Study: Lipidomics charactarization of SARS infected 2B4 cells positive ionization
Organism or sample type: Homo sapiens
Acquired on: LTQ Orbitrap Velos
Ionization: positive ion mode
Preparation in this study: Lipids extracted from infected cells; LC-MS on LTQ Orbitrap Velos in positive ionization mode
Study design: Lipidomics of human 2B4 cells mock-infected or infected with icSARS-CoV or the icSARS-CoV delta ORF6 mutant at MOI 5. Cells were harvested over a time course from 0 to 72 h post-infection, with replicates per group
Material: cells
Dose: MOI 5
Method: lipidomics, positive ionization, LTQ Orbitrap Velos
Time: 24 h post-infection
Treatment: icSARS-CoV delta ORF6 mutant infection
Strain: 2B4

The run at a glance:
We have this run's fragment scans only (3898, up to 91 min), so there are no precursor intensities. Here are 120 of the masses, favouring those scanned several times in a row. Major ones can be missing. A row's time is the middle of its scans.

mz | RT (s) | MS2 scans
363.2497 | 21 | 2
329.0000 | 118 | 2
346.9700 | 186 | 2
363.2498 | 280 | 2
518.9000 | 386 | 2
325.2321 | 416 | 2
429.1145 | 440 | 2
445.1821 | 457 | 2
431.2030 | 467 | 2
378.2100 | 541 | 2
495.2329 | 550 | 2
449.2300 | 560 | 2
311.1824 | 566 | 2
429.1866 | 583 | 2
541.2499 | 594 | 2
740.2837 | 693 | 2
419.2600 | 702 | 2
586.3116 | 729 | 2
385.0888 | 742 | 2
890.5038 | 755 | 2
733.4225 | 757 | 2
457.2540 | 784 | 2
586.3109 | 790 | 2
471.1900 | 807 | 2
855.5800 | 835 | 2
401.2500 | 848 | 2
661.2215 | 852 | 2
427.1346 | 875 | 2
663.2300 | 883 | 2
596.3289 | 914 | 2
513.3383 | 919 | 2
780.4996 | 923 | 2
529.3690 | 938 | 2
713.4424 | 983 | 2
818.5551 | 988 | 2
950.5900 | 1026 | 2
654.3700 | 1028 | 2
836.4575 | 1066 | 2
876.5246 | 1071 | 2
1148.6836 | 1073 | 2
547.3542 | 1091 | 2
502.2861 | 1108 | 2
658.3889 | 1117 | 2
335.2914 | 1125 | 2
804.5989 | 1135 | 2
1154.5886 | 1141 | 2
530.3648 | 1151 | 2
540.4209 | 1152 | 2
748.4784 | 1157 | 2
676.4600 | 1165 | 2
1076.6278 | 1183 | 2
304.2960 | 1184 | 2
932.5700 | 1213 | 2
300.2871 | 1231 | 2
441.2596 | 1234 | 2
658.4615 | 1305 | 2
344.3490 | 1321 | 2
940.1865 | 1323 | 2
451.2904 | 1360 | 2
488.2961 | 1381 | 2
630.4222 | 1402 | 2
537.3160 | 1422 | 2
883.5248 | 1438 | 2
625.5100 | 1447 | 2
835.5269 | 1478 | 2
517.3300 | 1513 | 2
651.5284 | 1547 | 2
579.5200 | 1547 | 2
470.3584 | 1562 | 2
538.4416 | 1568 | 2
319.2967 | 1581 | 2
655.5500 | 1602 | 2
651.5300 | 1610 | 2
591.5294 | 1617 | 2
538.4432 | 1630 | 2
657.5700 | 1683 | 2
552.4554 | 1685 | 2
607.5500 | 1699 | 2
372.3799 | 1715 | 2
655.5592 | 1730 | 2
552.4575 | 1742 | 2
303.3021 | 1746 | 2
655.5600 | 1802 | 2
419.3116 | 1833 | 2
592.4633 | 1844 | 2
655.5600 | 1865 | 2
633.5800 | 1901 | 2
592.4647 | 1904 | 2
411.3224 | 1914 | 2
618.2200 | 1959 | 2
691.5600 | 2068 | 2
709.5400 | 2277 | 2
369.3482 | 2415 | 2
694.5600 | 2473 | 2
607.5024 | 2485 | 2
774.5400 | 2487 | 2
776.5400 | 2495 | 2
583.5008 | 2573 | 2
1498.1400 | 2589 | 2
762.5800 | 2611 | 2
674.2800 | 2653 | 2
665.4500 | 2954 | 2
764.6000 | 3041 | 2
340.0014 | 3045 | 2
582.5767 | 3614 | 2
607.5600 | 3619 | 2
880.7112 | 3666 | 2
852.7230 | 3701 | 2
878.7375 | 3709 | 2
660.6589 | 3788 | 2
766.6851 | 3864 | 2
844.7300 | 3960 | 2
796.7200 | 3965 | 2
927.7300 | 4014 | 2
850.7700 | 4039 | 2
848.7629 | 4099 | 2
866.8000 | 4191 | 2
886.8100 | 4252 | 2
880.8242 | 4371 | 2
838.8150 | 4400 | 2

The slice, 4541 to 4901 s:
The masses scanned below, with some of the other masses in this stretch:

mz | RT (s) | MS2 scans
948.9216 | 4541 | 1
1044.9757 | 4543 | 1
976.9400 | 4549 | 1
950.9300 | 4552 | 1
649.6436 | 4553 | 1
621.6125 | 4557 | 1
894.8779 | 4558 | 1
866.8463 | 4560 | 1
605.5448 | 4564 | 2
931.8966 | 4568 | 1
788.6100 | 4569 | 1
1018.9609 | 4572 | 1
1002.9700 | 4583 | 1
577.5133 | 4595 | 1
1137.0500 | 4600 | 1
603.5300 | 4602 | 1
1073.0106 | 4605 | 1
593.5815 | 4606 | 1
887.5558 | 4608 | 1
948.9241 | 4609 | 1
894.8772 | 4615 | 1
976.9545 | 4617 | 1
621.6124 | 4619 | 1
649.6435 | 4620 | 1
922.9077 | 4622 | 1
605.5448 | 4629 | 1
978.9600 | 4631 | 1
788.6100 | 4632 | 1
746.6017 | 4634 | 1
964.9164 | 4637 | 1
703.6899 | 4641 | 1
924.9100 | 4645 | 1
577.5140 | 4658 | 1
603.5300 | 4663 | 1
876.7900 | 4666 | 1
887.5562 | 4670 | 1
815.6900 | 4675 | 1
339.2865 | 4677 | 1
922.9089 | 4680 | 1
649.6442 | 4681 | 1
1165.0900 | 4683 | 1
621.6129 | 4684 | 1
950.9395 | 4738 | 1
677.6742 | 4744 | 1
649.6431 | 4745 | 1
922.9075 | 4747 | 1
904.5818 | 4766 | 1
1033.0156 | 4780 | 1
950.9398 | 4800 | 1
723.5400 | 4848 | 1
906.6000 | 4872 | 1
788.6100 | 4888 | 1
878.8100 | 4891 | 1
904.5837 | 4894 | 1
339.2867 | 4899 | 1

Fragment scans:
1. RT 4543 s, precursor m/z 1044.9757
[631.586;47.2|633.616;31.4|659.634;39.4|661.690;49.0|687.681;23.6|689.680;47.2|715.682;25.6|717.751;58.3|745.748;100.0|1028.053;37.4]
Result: Ion formula probably C67H130NO6+. This scan alone may not settle the call.

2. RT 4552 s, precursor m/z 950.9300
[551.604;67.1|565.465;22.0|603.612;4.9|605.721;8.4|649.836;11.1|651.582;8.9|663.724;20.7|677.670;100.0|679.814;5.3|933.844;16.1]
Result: Ion formula probably C61H122NO5+. What was isolated is the M+2 isotope of that ion.

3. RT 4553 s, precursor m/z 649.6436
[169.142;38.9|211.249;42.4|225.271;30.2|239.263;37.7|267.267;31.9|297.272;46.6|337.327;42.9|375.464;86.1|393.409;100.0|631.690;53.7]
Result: Ion formula probably C43H85O3+. This scan alone may not settle the call. Some main peaks are unassigned, so the spectrum may be mixed.

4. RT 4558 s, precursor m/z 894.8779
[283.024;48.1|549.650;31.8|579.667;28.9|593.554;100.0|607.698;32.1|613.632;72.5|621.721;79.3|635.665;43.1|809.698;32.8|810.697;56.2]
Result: Ion formula probably C57H116NO5+. This scan alone may not settle the call.

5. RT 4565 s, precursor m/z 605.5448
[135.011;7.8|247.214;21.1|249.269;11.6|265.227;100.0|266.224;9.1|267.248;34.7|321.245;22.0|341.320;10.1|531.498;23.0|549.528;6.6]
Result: Ion formula probably C39H73O4+.

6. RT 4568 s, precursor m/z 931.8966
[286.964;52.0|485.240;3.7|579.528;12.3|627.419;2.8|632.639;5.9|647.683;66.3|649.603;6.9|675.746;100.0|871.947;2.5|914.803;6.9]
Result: Ion formula probably C61H119O5+. This scan alone may not settle the call. Some main peaks are unassigned, so the spectrum may be mixed.

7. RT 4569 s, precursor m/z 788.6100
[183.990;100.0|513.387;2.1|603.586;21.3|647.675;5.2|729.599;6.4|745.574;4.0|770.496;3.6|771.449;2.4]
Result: Ion formula probably C44H87NO8P+. This scan alone may not settle the call.
Peak formulas, by exact mass:
- 183.990 C7H5O4P+•

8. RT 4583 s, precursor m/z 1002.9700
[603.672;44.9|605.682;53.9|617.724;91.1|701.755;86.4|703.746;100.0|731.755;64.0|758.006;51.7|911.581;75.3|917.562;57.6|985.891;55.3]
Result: Ion formula probably C65H128NO5+. This scan alone may not settle the call.

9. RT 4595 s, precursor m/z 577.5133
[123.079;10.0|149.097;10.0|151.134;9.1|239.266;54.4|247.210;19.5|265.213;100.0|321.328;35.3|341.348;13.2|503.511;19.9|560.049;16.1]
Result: Ion formula probably C37H69O4+.

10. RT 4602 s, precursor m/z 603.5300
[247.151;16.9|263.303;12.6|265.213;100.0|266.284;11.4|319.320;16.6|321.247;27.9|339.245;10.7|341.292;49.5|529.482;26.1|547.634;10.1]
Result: Ion formula probably C39H71O4+. This scan alone may not settle the call.

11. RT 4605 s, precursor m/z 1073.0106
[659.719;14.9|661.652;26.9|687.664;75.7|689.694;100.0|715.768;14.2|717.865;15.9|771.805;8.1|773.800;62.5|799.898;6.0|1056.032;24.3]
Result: Ion formula probably C69H134NO6+. This scan alone may not settle the call.

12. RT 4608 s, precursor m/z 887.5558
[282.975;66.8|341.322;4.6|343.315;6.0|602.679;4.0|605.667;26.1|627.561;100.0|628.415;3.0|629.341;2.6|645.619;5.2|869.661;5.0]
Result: Ion formula probably C47H84O13P+. This scan alone may not settle the call.

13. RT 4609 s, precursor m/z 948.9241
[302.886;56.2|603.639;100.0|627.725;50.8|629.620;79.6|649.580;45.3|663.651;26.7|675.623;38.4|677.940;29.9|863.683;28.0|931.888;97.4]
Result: Ion formula probably C61H122NO5+. This scan alone may not settle the call.

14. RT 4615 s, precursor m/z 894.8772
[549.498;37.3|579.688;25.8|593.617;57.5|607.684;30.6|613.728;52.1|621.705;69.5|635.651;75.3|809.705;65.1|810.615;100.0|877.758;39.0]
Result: Ion formula probably C57H116NO5+. This scan alone may not settle the call.

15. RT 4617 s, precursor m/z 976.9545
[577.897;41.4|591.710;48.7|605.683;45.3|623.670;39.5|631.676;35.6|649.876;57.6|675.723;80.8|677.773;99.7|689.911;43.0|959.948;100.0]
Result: Ion formula probably C63H126NO5+.

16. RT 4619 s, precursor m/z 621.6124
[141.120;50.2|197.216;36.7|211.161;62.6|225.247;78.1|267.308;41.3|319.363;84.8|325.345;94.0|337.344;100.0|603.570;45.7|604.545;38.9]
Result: Ion formula probably C41H81O3+. Some main peaks are unassigned, so the spectrum may be mixed.

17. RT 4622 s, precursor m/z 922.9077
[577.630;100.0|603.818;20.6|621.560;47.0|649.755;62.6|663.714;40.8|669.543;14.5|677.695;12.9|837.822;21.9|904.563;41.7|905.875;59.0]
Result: Ion formula probably C59H120NO5+. This scan alone may not settle the call.

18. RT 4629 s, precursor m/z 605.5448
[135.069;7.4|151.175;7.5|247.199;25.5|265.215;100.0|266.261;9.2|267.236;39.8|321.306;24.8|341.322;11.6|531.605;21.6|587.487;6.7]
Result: Ion formula probably C39H73O4+.

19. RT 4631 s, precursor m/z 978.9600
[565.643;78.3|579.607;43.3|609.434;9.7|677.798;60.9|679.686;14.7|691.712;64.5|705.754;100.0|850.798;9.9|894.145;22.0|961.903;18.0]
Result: Ion formula probably C63H126NO5+. What was isolated is the M+2 isotope of that ion.

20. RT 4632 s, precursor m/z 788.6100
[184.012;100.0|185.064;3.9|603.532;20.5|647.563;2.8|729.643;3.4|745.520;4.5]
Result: Likely formula C44H86NO8P ([M+H]+, ion C44H87NO8P+). Class: Glycerophospholipids. This scan alone may not settle the call.
Peak formulas, by exact mass:
- 603.532 C42H69NO+•

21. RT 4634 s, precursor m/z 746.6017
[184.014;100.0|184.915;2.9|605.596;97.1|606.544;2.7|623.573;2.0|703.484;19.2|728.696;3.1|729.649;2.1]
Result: Tentative formulas, best first: C49H80NO4+, score 0.55.

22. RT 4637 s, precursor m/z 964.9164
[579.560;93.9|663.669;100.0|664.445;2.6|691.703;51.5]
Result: Ion formula C61H122NO6+; adduct and structure open. This scan alone may not settle the call.

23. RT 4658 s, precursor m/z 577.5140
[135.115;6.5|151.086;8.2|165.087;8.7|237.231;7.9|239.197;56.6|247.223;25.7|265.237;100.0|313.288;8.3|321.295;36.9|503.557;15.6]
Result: Ion formula C37H69O4+; adduct and structure open. This scan alone may not settle the call.

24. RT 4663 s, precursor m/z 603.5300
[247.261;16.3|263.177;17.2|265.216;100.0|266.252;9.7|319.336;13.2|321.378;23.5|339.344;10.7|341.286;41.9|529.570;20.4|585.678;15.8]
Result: Ion formula probably C39H71O4+. This scan alone may not settle the call.

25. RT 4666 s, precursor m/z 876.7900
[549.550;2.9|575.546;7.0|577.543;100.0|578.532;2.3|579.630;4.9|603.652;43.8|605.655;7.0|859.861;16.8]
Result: Ion formula probably C55H106NO6+. This scan alone may not settle the call.

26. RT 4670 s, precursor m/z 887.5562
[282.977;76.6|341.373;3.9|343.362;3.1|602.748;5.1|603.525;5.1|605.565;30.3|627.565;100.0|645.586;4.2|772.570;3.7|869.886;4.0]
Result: Ion formula probably C45H85NaO13P+. This scan alone may not settle the call.

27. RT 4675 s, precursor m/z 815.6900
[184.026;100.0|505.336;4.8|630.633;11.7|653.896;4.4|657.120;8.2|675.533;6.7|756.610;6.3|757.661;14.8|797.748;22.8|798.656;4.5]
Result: Ion formula probably C47H96N2O6P+. This scan alone may not settle the call.

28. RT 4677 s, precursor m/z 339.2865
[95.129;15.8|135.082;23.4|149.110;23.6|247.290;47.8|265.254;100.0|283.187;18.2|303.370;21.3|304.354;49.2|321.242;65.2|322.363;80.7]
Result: Ion formula probably C21H39O3+. This scan alone may not settle the call. Some main peaks are unassigned, so the spectrum may be mixed.

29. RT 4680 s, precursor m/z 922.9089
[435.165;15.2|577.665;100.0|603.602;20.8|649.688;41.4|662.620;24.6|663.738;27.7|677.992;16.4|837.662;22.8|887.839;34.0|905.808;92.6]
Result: Ion formula probably C59H120NO5+. This scan alone may not settle the call.

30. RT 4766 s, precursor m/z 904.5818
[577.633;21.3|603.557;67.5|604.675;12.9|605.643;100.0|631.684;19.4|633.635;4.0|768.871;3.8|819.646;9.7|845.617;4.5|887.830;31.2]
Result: Ion formula C45H88NNaO13P+; adduct and structure open. This ion alone may not settle the call.

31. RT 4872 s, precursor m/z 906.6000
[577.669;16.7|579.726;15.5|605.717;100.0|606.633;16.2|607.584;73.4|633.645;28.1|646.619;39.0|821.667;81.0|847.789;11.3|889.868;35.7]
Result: Ion formula probably C47H89NO13P+. This ion alone may not settle the call. Some main peaks are unassigned, so the spectrum may be mixed.

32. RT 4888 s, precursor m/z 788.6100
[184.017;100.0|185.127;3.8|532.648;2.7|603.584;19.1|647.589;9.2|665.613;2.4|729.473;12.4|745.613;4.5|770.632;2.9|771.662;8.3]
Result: Ion formula probably C44H87NO8P+.

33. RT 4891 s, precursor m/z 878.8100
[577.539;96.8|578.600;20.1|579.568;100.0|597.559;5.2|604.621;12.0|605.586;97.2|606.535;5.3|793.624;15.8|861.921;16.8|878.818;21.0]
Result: Ion formula probably C55H108NO6+.
Peak formulas, by exact mass:
- 878.818 C55H108NO6+ precursor
- 579.568 C38H75O3+

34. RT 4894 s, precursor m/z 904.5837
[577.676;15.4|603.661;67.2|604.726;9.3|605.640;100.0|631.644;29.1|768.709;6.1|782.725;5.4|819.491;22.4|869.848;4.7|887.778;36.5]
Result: Ion formula probably C47H87NO13P+. This scan alone may not settle the call.

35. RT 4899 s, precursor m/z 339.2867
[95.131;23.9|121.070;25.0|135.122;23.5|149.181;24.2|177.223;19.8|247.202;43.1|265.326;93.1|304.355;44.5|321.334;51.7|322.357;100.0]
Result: Ion formula probably C21H39O3+. This scan alone may not settle the call. Some main peaks are unassigned, so the spectrum may be mixed.

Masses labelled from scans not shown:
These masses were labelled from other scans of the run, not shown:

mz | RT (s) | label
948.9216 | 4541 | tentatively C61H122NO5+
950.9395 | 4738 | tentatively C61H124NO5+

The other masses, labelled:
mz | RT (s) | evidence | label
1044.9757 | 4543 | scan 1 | tentatively C67H130NO6+
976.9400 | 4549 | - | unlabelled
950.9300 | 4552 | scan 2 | perhaps an isotope peak of C61H122NO5+
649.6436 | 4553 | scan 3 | tentatively C43H85O3+ (the spectrum may be mixed)
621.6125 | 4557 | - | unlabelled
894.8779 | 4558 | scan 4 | tentatively C57H116NO5+
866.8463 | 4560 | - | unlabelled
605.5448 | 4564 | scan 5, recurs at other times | tentatively C39H73O4+ (perhaps background, or a peak's tail)
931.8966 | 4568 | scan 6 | tentatively C61H119O5+ (the spectrum may be mixed)
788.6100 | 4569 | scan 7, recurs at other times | tentatively C44H87NO8P+ (perhaps background, or a peak's tail)
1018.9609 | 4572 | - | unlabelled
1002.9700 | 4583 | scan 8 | tentatively C65H128NO5+
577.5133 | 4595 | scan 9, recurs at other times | tentatively C37H69O4+ (perhaps background, or a peak's tail)
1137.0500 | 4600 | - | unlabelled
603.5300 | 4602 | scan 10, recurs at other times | tentatively C39H71O4+ (perhaps background, or a peak's tail)
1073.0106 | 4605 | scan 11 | tentatively C69H134NO6+
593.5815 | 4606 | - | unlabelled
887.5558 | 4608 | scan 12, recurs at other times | tentatively C47H84O13P+ (perhaps background, or a peak's tail)
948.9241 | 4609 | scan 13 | tentatively C61H122NO5+
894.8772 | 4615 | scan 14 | tentatively C57H116NO5+
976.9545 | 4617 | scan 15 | tentatively C63H126NO5+
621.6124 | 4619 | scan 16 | tentatively C41H81O3+ (the spectrum may be mixed)
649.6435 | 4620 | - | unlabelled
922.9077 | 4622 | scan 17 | tentatively C59H120NO5+
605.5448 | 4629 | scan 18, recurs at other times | tentatively C39H73O4+ (perhaps background, or a peak's tail)
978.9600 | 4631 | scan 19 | perhaps an isotope peak of C63H126NO5+
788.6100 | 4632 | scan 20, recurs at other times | probably C44H86NO8P [M+H]+ (perhaps background, or a peak's tail)
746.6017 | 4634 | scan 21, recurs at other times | unlabelled (perhaps background, or a peak's tail)
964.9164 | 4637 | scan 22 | probably C61H122NO6+
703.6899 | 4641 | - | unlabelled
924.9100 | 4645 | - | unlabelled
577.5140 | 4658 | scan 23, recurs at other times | probably C37H69O4+ (perhaps background, or a peak's tail)
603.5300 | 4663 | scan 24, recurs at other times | tentatively C39H71O4+ (perhaps background, or a peak's tail)
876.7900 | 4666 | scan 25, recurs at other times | tentatively C55H106NO6+ (perhaps background, or a peak's tail)
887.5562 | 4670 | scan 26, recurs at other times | tentatively C45H85NaO13P+ (perhaps background, or a peak's tail)
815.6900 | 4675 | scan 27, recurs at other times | tentatively C47H96N2O6P+ (perhaps background, or a peak's tail)
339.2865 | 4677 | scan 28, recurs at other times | tentatively C21H39O3+ (the spectrum may be mixed) (perhaps background, or a peak's tail)
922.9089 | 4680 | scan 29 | tentatively C59H120NO5+
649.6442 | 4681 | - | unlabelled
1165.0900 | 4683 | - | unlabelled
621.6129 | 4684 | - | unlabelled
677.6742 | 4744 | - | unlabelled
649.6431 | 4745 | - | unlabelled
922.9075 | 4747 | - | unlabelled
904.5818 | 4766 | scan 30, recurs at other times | probably C45H88NNaO13P+ (perhaps background, or a peak's tail)
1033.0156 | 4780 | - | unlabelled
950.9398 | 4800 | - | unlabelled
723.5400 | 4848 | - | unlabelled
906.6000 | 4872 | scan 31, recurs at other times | tentatively C47H89NO13P+ (the spectrum may be mixed) (perhaps background, or a peak's tail)
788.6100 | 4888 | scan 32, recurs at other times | tentatively C44H87NO8P+ (perhaps background, or a peak's tail)
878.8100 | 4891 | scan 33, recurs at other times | tentatively C55H108NO6+ (perhaps background, or a peak's tail)
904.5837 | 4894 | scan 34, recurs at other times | tentatively C47H87NO13P+ (perhaps background, or a peak's tail)
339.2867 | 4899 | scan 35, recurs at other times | tentatively C21H39O3+ (the spectrum may be mixed) (perhaps background, or a peak's tail)